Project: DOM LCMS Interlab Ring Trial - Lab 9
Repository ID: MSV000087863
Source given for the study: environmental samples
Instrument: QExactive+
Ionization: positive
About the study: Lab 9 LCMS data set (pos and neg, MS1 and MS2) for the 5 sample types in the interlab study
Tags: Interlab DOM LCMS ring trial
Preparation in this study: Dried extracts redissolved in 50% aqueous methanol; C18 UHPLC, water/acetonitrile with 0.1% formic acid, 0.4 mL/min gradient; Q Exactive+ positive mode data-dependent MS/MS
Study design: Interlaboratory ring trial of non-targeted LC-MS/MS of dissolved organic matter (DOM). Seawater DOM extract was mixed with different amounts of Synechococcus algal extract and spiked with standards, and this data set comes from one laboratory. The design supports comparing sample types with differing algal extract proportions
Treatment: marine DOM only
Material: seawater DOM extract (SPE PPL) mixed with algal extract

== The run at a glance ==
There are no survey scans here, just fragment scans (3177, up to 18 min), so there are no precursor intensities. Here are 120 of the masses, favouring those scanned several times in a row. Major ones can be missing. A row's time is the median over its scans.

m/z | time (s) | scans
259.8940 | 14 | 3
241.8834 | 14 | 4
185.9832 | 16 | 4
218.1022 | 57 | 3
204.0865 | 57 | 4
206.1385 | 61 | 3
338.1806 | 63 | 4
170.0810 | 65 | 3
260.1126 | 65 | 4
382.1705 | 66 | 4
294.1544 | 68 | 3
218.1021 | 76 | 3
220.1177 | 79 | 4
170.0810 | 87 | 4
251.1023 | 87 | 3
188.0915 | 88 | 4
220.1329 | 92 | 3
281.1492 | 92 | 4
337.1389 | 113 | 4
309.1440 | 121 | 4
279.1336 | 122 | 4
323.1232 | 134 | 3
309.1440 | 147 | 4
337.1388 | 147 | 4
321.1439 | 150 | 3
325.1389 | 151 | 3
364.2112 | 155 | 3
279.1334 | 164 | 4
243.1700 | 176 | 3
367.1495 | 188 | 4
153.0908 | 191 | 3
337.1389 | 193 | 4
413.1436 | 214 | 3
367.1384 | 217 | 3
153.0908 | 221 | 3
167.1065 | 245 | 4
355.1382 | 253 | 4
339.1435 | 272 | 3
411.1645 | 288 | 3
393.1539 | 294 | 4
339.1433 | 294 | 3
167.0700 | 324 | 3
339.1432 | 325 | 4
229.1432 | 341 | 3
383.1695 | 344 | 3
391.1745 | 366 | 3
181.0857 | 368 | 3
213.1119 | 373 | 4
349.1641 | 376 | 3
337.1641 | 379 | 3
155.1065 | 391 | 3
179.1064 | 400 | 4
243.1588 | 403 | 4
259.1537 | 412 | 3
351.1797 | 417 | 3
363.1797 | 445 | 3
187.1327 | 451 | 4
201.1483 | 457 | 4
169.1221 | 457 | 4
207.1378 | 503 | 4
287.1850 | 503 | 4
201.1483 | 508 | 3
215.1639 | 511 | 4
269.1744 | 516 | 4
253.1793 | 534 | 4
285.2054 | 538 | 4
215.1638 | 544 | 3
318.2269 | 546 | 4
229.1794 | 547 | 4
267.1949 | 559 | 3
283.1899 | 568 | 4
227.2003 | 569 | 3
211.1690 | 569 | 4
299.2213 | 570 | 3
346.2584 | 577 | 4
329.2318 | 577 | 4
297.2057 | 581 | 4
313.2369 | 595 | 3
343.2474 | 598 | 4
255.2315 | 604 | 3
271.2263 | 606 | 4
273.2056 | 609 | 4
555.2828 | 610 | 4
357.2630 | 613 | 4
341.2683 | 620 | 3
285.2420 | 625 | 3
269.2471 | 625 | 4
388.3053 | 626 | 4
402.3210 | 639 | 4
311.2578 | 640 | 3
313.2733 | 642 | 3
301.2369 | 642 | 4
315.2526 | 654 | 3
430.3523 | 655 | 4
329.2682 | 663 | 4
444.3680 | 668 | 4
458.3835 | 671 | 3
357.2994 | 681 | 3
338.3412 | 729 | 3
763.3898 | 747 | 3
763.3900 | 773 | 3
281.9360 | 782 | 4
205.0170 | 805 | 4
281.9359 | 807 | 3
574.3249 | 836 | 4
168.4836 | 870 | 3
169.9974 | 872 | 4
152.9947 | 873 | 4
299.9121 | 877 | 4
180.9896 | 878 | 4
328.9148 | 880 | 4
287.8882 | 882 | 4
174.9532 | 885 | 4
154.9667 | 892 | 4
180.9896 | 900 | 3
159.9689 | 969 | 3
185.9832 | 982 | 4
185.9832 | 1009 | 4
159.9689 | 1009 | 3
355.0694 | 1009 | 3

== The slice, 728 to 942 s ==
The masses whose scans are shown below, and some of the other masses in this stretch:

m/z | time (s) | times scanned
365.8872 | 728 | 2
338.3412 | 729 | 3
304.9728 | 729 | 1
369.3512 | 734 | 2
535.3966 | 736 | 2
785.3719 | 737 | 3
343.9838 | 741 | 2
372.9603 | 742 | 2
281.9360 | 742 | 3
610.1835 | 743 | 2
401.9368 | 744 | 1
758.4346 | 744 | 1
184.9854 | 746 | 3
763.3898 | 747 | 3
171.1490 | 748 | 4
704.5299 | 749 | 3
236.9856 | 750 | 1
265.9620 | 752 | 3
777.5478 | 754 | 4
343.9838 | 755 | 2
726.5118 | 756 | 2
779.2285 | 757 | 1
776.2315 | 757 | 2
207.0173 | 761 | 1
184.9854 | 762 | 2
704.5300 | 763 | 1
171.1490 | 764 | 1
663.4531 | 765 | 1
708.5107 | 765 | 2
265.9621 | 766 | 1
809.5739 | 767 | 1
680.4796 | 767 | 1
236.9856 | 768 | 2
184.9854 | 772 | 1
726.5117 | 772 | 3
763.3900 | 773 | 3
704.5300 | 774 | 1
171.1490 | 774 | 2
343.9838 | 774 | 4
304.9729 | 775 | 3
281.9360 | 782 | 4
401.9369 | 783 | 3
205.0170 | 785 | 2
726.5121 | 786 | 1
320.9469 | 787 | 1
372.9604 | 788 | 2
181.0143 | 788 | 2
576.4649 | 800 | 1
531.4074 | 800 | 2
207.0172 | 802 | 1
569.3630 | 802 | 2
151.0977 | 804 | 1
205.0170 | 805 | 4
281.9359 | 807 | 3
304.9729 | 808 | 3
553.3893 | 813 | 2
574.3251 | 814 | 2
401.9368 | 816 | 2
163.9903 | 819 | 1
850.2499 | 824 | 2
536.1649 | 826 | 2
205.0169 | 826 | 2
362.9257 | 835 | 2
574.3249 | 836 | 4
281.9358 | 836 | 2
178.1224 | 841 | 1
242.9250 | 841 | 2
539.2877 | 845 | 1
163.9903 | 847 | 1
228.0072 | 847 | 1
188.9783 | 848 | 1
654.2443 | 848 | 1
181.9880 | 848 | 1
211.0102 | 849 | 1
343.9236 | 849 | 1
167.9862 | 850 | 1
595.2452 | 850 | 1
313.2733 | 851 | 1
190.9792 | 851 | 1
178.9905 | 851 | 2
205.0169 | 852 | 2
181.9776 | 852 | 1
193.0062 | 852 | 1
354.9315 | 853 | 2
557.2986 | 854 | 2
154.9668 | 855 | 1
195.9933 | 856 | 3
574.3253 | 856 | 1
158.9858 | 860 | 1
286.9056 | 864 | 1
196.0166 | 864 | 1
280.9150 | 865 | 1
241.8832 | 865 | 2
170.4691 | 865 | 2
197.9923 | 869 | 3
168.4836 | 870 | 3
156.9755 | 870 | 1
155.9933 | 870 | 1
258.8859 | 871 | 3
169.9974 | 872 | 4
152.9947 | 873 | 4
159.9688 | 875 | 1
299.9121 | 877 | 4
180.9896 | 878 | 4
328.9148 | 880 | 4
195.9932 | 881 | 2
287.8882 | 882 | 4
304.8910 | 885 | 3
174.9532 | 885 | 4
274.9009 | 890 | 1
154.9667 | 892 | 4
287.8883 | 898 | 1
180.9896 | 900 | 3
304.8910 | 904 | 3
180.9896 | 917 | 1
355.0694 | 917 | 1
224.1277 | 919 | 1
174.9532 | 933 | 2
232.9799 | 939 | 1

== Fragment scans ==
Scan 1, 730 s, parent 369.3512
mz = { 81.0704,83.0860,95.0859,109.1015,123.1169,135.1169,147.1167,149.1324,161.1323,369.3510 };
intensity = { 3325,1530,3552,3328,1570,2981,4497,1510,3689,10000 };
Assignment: The ion is C27H45+.
Fragment ions: 369.3510 C27H45+ precursor | 161.1323 C12H17+ | 149.1324 C11H17+ | 147.1167 C11H15+ | 135.1169 C10H15+ | 123.1169 C9H15+ | 109.1015 C8H13+ | 95.0859 C7H11+ | 83.0860 C6H11+ | 81.0704 C6H9+
Candidates, with the chance of each: Cholestan-3-One, CC(C)CCCC(C)C1CCC2C3CCC4CC(=O)CCC4(C)C3CCC12C as [M+H-H2O]+, p=0.18 | 5-beta-cholestan-3-beta,6-beta-diol, CC(C)CCCC(C)C1CCC2C3CC(O)C4CC(O)CCC4(C)C3CCC12C as [M+H-2H2O]+, p=0.07 | 5beta-cholestane-3alpha,7alpha-diol, CC(C)CCCC(C)C1CCC2C3C(O)CC4CC(O)CCC4(C)C3CCC12C as [M+H-2H2O]+, p=0.06 | 5alpha-Hydroxycholesterol, CC(C)CCCC(C)C1CCC2C3CCC4(O)CC(O)CCC4(C)C3CCC12C as [M+H-2H2O]+, p=0.06 | CC(C)CCCC(C)C1CCC2C3CCC4CC(O)CC(O)C4(C)C3CCC12C as [M+H-2H2O]+, p=0.05 | something else, p=0.58

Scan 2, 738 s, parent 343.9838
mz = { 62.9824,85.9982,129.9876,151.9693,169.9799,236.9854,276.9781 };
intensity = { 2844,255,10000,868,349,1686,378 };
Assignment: Reads as inorganic or metal-containing ion.

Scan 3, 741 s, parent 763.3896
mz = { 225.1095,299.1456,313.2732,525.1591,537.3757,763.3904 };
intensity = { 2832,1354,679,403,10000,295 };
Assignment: A weak lead: SQDG 26:1;O2, C35H64O14S, [M+Na]+.
Fragment ions: 763.3904 C35H64NaO14S+ precursor | 225.1095 C10H18NaO4+

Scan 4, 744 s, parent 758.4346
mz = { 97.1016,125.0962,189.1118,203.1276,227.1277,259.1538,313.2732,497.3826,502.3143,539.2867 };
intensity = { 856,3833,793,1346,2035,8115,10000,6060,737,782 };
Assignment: Appears at about the same time as scan 3, and the two masses fit one molecule, C35H64O14S, as [M+Na]+ there and [M+NH4]+ here. From this scan alone: By mass alone: 125.0962 C8H13O+, 97.1016 C7H13+. No formula scored well. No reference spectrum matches.

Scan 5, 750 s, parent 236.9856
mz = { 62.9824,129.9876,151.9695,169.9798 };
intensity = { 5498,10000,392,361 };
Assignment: Reads as inorganic or metal-containing ion.

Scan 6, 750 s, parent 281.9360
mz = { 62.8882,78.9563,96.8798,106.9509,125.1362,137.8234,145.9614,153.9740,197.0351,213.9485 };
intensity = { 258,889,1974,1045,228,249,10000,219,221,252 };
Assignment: Reads as inorganic or metal-containing ion.

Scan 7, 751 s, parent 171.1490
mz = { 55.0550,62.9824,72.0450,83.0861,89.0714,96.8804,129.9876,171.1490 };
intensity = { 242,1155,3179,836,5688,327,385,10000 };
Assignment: Likely 3-Cyclohexyl-1,1-dimethylurea, CN(C)C(=O)NC1CCCCC1 (C9H18N2O, [M+H]+).
Fragment ions: 171.1490 C9H19N2O+ precursor | 89.0714 C3H9N2O+ loss of C6H10 | 83.0861 C6H11+ (*C1CCCCC1) | 72.0450 C3H6NO+ loss of C6H13N | 55.0550 C4H7+ loss of C5H12N2O
Candidates for C9H18N2O [M+H]+, with the chance of each: 3-Cyclohexyl-1,1-dimethylurea, CN(C)C(=O)NC1CCCCC1, p=0.72 | something else, p=0.28

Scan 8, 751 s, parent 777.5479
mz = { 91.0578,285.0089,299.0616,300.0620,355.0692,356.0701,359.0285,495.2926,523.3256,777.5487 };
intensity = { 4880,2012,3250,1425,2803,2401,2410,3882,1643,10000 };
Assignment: Reads as siloxane background ion.

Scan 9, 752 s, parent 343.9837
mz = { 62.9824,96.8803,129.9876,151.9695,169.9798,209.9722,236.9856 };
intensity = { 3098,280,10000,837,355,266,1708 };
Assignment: Reads as inorganic or metal-containing ion.

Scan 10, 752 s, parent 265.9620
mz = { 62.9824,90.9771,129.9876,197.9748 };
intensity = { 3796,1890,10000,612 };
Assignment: Reads as inorganic or metal-containing ion.

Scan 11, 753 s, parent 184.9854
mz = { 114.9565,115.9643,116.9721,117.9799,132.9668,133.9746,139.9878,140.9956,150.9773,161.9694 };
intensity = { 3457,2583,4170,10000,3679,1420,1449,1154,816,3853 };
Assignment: Reads as inorganic or metal-containing ion.

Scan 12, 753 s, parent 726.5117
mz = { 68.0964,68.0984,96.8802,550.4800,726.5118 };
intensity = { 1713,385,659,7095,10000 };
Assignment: The ion is C38H73NNaO10+. This ion alone may not settle the call.

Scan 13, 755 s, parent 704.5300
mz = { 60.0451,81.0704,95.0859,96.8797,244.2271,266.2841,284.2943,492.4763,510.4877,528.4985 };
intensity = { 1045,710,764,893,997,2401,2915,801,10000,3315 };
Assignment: Tentatively Alpha-Galactouronosylceramide II, CCCCCCCCCCCCCCCC(O)C(COC1OC(C(=O)O)C(O)C(O)C1O)NC(=O)C(O)CCCCCCCCCCCC or a related isomer (C38H73NO10, [M+H]+).
Fragment ions: 528.4985 C32H66NO4+ loss of C6H8O6 | 510.4877 C32H64NO3+ loss of C6H10O7 | 266.2841 C18H36N+ | 244.2271 C14H30NO2+ | 95.0859 C7H11+ | 81.0704 C6H9+ | 60.0451 C2H6NO+

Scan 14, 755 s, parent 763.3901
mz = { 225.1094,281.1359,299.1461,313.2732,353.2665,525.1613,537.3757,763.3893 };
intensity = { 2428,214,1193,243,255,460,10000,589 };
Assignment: A weak lead: SQDG 26:1;O2, C35H64O14S, [M+Na]+.
Fragment ions: 763.3893 C35H64NaO14S+ precursor | 525.1613 C19H34NaO13S+ | 225.1094 C10H18NaO4+

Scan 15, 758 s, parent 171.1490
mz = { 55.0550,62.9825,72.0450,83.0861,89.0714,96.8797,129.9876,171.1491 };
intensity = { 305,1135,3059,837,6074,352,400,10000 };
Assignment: Likely 3-Cyclohexyl-1,1-dimethylurea, CN(C)C(=O)NC1CCCCC1 (C9H18N2O, [M+H]+).
Fragment ions: 171.1491 C9H19N2O+ precursor | 89.0714 C3H9N2O+ loss of C6H10 | 83.0861 C6H11+ (*C1CCCCC1) | 72.0450 C3H6NO+ loss of C6H13N | 55.0550 C4H7+ loss of C5H12N2O
Candidates for C9H18N2O [M+H]+, with the chance of each: 3-Cyclohexyl-1,1-dimethylurea, CN(C)C(=O)NC1CCCCC1, p=0.72 | something else, p=0.28

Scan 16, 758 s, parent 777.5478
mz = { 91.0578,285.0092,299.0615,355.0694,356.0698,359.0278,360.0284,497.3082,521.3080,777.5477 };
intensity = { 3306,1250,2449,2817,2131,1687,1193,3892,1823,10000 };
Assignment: Reads as siloxane background ion.

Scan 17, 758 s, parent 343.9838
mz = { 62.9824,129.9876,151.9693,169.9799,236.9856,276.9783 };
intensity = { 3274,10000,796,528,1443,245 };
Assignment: Reads as inorganic or metal-containing ion.

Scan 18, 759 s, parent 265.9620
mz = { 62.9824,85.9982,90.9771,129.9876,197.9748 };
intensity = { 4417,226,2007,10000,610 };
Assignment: Reads as inorganic or metal-containing ion.

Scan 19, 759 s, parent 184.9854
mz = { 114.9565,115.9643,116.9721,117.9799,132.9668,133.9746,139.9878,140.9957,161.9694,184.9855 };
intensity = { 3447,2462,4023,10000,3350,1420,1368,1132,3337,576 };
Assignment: Reads as inorganic or metal-containing ion.

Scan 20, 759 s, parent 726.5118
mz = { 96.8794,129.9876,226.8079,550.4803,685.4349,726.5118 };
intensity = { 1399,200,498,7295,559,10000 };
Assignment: Tentatively Alpha-Galactouronosylceramide II, CCCCCCCCCCCCCCCC(O)C(COC1OC(C(=O)O)C(O)C(O)C1O)NC(=O)C(O)CCCCCCCCCCCC or a related isomer (C38H73NO10, [M+Na]+). This ion alone may not settle the call.
Fragment ions: 726.5118 C38H73NNaO10+ precursor | 550.4803 C32H65NNaO4+ loss of C6H8O6

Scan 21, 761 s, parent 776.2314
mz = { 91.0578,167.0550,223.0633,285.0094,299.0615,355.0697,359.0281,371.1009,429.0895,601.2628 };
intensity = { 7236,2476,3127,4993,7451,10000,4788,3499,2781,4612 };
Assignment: Reads as siloxane background ion.

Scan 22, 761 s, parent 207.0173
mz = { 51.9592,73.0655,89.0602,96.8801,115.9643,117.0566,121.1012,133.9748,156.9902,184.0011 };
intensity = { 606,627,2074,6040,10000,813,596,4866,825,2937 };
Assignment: Reads as inorganic or metal-containing ion.

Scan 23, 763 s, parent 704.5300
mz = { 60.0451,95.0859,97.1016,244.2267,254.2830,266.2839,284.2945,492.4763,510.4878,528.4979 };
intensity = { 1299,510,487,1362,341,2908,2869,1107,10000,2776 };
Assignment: Tentatively Alpha-Galactouronosylceramide II, CCCCCCCCCCCCCCCC(O)C(COC1OC(C(=O)O)C(O)C(O)C1O)NC(=O)C(O)CCCCCCCCCCCC or a related isomer (C38H73NO10, [M+H]+).
Fragment ions: 510.4878 C32H64NO3+ loss of C6H10O7 | 284.2945 C18H38NO+ | 266.2839 C18H36N+ | 244.2267 C14H30NO2+ | 97.1016 C7H13+ | 95.0859 C7H11+ | 60.0451 C2H6NO+

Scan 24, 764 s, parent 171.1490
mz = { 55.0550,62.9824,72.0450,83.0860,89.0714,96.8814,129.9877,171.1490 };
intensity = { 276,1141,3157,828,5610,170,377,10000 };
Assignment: Likely 3-Cyclohexyl-1,1-dimethylurea, CN(C)C(=O)NC1CCCCC1 (C9H18N2O, [M+H]+).
Fragment ions: 171.1490 C9H19N2O+ precursor | 89.0714 C3H9N2O+ loss of C6H10 | 83.0860 C6H11+ (*C1CCCCC1) | 72.0450 C3H6NO+ loss of C6H13N | 55.0550 C4H7+ loss of C5H12N2O
Candidates for C9H18N2O [M+H]+, with the chance of each: 3-Cyclohexyl-1,1-dimethylurea, CN(C)C(=O)NC1CCCCC1, p=0.72 | something else, p=0.28

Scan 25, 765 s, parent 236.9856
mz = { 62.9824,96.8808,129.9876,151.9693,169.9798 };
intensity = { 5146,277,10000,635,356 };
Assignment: Reads as inorganic or metal-containing ion.

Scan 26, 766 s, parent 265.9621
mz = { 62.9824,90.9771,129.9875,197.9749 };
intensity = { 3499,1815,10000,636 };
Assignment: Reads as inorganic or metal-containing ion.

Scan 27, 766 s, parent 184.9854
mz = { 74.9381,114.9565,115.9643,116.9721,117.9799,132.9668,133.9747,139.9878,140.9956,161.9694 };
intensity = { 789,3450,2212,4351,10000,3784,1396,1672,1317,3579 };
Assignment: Reads as inorganic or metal-containing ion.

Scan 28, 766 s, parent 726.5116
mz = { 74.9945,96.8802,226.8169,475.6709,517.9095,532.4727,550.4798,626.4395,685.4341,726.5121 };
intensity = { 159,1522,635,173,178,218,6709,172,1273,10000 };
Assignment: Best ion formula, uncertain: C38H73NNaO10+.

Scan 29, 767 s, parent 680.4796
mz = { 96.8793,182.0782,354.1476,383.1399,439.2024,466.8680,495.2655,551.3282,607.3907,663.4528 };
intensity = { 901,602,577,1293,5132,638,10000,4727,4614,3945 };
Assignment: The ion is C42H67NO4P+.

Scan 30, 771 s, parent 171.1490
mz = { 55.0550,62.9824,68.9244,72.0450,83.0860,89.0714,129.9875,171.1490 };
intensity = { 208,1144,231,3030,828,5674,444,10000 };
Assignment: Likely 3-Cyclohexyl-1,1-dimethylurea, CN(C)C(=O)NC1CCCCC1 (C9H18N2O, [M+H]+).
Fragment ions: 171.1490 C9H19N2O+ precursor | 89.0714 C3H9N2O+ loss of C6H10 | 83.0860 C6H11+ (*C1CCCCC1) | 72.0450 C3H6NO+ loss of C6H13N
Candidates for C9H18N2O [M+H]+, with the chance of each: 3-Cyclohexyl-1,1-dimethylurea, CN(C)C(=O)NC1CCCCC1, p=0.72 | something else, p=0.28

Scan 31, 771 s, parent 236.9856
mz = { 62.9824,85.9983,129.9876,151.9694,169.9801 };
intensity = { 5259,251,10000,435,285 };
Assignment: Reads as inorganic or metal-containing ion.

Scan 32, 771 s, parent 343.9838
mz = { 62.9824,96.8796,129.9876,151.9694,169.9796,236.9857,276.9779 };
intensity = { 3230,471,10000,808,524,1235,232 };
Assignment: Reads as inorganic or metal-containing ion.

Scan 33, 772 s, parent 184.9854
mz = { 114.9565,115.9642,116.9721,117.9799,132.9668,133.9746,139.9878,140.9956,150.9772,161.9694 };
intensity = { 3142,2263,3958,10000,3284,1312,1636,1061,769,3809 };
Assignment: Reads as inorganic or metal-containing ion.

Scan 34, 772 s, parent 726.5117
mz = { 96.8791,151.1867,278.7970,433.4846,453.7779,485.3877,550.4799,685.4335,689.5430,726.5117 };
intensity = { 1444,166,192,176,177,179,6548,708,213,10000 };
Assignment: The ion is C38H73NNaO10+. This ion alone may not settle the call.

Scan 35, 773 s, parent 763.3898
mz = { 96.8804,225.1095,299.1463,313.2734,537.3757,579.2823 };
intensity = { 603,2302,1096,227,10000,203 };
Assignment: A weak lead: SQDG 26:1;O2, C35H64O14S, [M+Na]+.
Fragment ions: 225.1095 C10H18NaO4+

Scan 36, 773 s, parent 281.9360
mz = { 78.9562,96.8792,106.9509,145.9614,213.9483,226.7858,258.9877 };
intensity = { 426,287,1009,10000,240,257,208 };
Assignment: Reads as inorganic or metal-containing ion.

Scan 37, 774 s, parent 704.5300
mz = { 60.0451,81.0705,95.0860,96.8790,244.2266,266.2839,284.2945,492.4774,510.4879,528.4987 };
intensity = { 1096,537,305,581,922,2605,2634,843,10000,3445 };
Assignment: Tentatively Alpha-Galactouronosylceramide II, CCCCCCCCCCCCCCCC(O)C(COC1OC(C(=O)O)C(O)C(O)C1O)NC(=O)C(O)CCCCCCCCCCCC or a related isomer (C38H73NO10, [M+H]+).
Fragment ions: 528.4987 C32H66NO4+ loss of C6H8O6 | 510.4879 C32H64NO3+ loss of C6H10O7 | 492.4774 C32H62NO2+ | 284.2945 C18H38NO+ | 266.2839 C18H36N+ | 81.0705 C6H9+ | 60.0451 C2H6NO+

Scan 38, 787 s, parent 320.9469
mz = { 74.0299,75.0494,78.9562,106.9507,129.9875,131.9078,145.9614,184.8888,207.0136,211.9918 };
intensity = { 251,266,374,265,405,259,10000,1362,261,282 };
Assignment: Reads as inorganic or metal-containing ion.

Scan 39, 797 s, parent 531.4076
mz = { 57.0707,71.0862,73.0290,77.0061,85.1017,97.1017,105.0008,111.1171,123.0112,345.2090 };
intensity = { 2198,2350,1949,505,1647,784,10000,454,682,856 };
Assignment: Level 3: C30H58O5S | [M+H]+ | CCCCCCCCCCCCOC(=O)CCSCCC(=O)OCCCCCCC(O)CCCCC or isomer Chain, branch and double-bond positions are not determined.
Fragment ions: 123.0112 C3H7O3S+ | 111.1171 C8H15+ | 105.0008 C3H5O2S+ | 97.1017 C7H13+ | 85.1017 C6H13+ | 77.0061 C2H5OS+ | 73.0290 C3H5O2+ | 71.0862 C5H11+

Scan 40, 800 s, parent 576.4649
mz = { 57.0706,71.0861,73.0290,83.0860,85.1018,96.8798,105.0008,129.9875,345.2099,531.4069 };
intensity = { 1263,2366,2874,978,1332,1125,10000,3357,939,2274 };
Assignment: Ion C32H66NO5S+, likely [M+NH4]+ of C32H62O5S; structure open.
Fragment ions: 105.0008 C3H5O2S+ | 85.1018 C6H13+ | 83.0860 C6H11+ | 73.0290 C3H5O2+ | 71.0861 C5H11+ | 57.0706 C4H9+
Candidates for C32H62O5S [M+NH4]+, with the chance of each: CCCCCCCCCCCCCCOC(=O)CCS(=O)CCC(=O)OCCCCCCCCCCCC (in silico), p=0.20 | something else, p=0.80

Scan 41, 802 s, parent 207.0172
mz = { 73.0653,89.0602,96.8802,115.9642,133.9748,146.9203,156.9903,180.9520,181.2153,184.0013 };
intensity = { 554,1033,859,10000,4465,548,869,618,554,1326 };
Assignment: Reads as inorganic or metal-containing ion.

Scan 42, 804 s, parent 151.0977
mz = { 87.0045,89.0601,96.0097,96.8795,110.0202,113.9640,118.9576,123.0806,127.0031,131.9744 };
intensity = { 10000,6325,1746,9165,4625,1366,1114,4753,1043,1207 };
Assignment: Best ion formula, uncertain: C7H11N4+. A better scan would help confirm this. Much of the strong signal is not assigned to this ion.

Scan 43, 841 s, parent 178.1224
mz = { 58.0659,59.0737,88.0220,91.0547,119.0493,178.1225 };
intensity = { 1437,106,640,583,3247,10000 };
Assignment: The ion is C11H16NO+.
Fragment ions: 178.1225 C11H16NO+ precursor | 119.0493 C8H7O+ loss of C3H9N | 91.0547 C7H7+ loss of C4H9NO | 58.0659 C3H8N+ loss of C8H8O
Candidates for C11H16NO [M]+, with the chance of each: (3-formylphenyl)methyl-trimethylazanium, C[N+](C)(C)Cc1cccc(C=O)c1, p=0.34 | (2-formylphenyl)methyl-trimethylazanium, C[N+](C)(C)Cc1ccccc1C=O, p=0.27 | trimethyl(phenacyl)azanium, C[N+](C)(C)CC(=O)c1ccccc1, p=0.16 | (4-formylphenyl)methyl-trimethylazanium, C[N+](C)(C)Cc1ccc(C=O)cc1, p=0.04 | something else, p=0.19

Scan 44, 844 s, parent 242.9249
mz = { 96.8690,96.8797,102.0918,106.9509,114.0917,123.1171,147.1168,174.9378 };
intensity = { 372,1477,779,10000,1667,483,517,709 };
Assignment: Reads as salt cluster ion (C3HO4F3Na2K+).

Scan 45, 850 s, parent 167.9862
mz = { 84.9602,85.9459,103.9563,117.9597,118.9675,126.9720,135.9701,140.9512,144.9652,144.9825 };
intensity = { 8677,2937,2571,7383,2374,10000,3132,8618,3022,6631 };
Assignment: Reads as inorganic or metal-containing ion.

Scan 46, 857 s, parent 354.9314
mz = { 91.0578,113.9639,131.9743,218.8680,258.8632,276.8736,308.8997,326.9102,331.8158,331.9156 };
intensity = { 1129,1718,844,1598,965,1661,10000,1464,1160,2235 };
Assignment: Reads as inorganic or metal-containing ion.

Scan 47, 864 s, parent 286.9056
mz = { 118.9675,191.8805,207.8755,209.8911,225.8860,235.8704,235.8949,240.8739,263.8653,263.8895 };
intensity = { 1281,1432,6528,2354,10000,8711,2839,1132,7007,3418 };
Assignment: Reads as inorganic or metal-containing ion.

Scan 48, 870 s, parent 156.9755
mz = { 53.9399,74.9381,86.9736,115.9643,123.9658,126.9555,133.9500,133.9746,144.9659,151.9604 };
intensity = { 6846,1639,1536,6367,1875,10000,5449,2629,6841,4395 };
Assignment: Reads as inorganic or metal-containing ion.

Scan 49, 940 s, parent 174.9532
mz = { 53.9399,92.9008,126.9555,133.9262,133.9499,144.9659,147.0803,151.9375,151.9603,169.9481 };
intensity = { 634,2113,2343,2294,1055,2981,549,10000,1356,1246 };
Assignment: Reads as inorganic or metal-containing ion.

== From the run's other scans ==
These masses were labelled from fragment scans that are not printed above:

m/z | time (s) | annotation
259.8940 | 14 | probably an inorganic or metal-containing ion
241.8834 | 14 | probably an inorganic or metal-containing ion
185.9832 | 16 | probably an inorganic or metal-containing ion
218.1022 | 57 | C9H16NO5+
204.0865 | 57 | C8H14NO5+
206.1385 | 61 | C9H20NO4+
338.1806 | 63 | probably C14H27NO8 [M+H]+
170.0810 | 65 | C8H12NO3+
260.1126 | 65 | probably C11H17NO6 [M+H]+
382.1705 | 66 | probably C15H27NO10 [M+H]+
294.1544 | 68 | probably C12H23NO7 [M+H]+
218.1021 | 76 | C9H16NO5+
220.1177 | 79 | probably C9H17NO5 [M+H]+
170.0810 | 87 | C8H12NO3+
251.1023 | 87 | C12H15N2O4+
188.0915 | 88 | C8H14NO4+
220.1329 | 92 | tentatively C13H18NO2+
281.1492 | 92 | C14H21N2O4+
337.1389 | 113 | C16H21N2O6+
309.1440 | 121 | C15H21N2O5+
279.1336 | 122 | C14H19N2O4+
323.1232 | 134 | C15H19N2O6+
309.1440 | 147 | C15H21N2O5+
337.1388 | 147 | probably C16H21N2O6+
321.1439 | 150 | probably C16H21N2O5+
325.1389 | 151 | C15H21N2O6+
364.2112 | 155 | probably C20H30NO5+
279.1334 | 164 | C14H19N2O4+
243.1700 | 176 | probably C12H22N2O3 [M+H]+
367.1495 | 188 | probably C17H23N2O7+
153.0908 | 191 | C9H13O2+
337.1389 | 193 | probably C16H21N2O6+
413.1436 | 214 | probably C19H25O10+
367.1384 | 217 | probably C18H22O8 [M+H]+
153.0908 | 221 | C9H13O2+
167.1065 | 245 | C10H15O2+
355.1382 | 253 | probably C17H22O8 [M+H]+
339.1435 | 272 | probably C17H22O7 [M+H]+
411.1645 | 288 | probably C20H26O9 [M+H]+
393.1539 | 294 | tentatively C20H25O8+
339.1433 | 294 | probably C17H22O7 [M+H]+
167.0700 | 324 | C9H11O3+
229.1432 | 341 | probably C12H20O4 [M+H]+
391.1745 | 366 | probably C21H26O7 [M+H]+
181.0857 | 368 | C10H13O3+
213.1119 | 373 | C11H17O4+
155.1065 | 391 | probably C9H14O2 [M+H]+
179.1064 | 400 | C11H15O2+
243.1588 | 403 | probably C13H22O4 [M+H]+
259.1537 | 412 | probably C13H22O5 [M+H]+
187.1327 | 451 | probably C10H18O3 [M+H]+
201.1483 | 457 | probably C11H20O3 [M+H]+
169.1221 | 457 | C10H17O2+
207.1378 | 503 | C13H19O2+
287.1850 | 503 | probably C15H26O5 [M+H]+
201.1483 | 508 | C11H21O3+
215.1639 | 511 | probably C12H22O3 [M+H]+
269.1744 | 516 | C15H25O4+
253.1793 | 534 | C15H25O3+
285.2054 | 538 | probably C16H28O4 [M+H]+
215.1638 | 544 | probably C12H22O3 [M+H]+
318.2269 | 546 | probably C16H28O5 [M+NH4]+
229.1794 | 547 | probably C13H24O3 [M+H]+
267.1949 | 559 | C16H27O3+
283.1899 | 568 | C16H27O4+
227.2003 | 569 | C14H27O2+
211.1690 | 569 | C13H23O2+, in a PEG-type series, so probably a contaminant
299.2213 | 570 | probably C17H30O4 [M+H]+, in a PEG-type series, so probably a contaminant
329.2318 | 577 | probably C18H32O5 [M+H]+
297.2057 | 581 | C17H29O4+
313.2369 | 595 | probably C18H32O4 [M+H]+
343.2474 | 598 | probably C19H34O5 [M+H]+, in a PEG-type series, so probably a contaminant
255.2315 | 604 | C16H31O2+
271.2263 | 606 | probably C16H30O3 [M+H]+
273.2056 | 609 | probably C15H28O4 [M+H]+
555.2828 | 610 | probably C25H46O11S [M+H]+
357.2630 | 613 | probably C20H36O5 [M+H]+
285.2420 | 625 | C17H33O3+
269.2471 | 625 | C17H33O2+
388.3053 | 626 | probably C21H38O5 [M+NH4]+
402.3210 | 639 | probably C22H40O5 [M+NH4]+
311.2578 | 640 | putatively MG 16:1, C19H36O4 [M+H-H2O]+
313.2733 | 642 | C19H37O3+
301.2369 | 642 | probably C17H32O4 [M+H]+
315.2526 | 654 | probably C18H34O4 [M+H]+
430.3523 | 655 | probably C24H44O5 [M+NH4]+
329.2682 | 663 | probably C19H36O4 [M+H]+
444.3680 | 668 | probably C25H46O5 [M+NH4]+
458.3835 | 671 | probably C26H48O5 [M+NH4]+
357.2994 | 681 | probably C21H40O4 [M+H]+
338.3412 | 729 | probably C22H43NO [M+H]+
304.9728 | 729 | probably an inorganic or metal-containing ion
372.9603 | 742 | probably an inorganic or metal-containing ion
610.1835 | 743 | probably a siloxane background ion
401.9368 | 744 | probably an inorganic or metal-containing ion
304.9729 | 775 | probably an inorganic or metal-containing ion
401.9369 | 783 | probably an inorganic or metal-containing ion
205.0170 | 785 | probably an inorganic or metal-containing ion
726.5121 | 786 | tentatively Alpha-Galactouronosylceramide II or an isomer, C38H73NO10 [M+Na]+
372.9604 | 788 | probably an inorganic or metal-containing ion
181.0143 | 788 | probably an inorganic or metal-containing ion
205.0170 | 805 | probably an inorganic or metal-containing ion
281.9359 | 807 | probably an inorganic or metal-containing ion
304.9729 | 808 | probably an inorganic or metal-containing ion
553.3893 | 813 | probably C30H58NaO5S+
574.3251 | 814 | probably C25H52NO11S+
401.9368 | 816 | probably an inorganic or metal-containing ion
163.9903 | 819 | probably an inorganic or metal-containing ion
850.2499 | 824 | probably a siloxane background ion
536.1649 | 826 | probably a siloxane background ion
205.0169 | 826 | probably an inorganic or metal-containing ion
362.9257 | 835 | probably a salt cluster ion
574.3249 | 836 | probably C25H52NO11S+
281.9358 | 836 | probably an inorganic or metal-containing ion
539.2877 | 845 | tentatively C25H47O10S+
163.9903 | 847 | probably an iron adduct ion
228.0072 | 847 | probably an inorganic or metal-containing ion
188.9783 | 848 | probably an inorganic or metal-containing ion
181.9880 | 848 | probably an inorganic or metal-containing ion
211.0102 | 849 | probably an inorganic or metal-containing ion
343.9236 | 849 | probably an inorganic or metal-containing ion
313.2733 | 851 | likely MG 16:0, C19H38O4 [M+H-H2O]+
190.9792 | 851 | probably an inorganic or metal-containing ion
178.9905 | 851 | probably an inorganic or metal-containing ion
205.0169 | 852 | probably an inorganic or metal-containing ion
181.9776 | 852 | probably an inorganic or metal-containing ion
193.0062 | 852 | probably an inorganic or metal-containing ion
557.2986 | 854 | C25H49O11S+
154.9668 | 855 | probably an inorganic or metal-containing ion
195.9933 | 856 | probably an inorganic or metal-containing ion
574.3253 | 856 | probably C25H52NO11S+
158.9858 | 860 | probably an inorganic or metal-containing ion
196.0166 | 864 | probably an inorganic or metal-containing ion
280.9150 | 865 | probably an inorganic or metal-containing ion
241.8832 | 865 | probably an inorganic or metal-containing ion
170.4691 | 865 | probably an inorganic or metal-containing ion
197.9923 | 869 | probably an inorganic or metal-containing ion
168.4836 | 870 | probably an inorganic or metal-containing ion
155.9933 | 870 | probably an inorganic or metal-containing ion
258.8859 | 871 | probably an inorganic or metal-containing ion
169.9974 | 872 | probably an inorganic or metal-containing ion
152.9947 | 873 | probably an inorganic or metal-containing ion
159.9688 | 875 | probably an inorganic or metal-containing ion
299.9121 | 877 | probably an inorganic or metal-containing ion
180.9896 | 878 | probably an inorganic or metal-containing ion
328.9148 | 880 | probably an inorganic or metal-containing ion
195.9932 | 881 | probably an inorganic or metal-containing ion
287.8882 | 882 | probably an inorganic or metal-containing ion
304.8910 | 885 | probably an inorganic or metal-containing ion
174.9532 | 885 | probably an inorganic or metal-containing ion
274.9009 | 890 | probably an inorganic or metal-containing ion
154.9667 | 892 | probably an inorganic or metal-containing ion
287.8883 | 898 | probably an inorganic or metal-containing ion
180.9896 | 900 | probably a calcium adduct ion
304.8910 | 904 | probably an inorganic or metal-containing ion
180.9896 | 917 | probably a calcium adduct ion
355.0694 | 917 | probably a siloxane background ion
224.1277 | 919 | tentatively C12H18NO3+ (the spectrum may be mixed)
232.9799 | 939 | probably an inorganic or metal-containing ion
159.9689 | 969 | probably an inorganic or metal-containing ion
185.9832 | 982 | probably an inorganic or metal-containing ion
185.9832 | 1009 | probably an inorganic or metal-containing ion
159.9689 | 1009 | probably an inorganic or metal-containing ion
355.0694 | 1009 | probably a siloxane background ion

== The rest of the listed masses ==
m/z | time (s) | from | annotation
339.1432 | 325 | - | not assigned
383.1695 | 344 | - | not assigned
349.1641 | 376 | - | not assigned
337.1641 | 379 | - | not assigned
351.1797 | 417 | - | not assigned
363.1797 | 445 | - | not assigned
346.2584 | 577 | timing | probably [M+NH4]+ of the molecule that gives 329.2318 (C18H32O5)
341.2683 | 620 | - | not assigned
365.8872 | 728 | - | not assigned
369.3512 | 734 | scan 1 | C27H45+
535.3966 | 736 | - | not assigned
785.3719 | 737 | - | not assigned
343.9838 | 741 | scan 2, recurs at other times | probably an inorganic or metal-containing ion (perhaps background, or a peak's tail)
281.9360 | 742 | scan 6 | probably an inorganic or metal-containing ion
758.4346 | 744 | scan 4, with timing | probably [M+NH4]+ of the molecule that gives 763.3898 (tentatively SQDG 26:1;O2)
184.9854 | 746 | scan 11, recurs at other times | probably an inorganic or metal-containing ion (perhaps background, or a peak's tail)
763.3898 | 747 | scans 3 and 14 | tentatively SQDG 26:1;O2, C35H64O14S [M+Na]+
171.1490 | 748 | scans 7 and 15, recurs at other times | likely 3-Cyclohexyl-1,1-dimethylurea, C9H18N2O [M+H]+ (perhaps background, or a peak's tail)
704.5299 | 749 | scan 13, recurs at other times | tentatively Alpha-Galactouronosylceramide II or an isomer, C38H73NO10 [M+H]+ (perhaps background, or a peak's tail)
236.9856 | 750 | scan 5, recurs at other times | probably an inorganic or metal-containing ion (perhaps background, or a peak's tail)
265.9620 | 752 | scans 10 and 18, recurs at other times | probably an inorganic or metal-containing ion (perhaps background, or a peak's tail)
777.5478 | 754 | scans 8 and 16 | probably a siloxane background ion
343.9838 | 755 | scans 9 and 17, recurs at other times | probably an inorganic or metal-containing ion (perhaps background, or a peak's tail)
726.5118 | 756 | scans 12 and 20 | tentatively Alpha-Galactouronosylceramide II or an isomer, C38H73NO10 [M+Na]+
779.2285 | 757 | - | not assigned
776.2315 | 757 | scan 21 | probably a siloxane background ion
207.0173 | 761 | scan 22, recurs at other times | probably an inorganic or metal-containing ion (perhaps background, or a peak's tail)
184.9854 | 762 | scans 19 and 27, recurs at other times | probably an inorganic or metal-containing ion (perhaps background, or a peak's tail)
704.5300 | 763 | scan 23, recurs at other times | tentatively Alpha-Galactouronosylceramide II or an isomer, C38H73NO10 [M+H]+ (perhaps background, or a peak's tail)
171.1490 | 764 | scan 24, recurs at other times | likely 3-Cyclohexyl-1,1-dimethylurea, C9H18N2O [M+H]+ (perhaps background, or a peak's tail)
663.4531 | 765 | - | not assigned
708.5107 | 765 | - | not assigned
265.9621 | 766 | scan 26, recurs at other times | probably an inorganic or metal-containing ion (perhaps background, or a peak's tail)
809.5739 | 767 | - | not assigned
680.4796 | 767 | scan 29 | probably C42H67NO4P+
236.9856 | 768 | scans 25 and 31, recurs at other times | probably an inorganic or metal-containing ion (perhaps background, or a peak's tail)
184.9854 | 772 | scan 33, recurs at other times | probably an inorganic or metal-containing ion (perhaps background, or a peak's tail)
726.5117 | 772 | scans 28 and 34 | tentatively C38H73NNaO10+
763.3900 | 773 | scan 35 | tentatively SQDG 26:1;O2, C35H64O14S [M+Na]+
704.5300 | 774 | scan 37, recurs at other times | tentatively Alpha-Galactouronosylceramide II or an isomer, C38H73NO10 [M+H]+ (perhaps background, or a peak's tail)
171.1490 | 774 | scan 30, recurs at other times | likely 3-Cyclohexyl-1,1-dimethylurea, C9H18N2O [M+H]+ (perhaps background, or a peak's tail)
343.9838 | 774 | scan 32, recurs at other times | probably an inorganic or metal-containing ion (perhaps background, or a peak's tail)
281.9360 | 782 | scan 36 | probably an inorganic or metal-containing ion
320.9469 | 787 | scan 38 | probably an inorganic or metal-containing ion
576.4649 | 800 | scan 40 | probably C32H62O5S [M+NH4]+
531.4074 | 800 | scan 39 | tentatively CCCCCCCCCCCCOC(=O)CCSCCC(=O)OCCCCCCC(O)CCCCC or an isomer, C30H58O5S [M+H]+, usually a lab contaminant
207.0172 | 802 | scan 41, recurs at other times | probably an inorganic or metal-containing ion (perhaps background, or a peak's tail)
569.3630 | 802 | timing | probably [M+K]+ of the molecule that gives 531.4074 (tentatively CCCCCCCCCCCCOC(=O)CCSCCC(=O)OCCCCCCC(O)CCCCC or an isomer), usually a lab contaminant
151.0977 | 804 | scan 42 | tentatively C7H11N4+ (the spectrum may be mixed)
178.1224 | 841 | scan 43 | C11H16NO+
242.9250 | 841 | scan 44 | probably a salt cluster ion
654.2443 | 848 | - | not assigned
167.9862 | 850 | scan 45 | probably an inorganic or metal-containing ion
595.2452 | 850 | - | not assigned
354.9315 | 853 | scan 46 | probably an inorganic or metal-containing ion
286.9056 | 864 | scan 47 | probably an inorganic or metal-containing ion
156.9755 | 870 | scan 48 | probably an inorganic or metal-containing ion
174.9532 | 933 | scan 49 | probably an inorganic or metal-containing ion

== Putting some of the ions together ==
- At 577 s, 2 masses probably come from one molecule, C18H32O5: 329.2318 [M+H]+ and 346.2584 [M+NH4]+.
- At 747 s, 2 masses probably come from one molecule, tentatively SQDG 26:1;O2 (C35H64O14S): 763.3898 [M+Na]+ and 758.4346 [M+NH4]+.
- At 800 s, 2 masses probably come from one molecule, tentatively CCCCCCCCCCCCOC(=O)CCSCCC(=O)OCCCCCCC(O)CCCCC or an isomer (C30H58O5S), usually a lab contaminant: 531.4074 [M+H]+ and 569.3630 [M+K]+.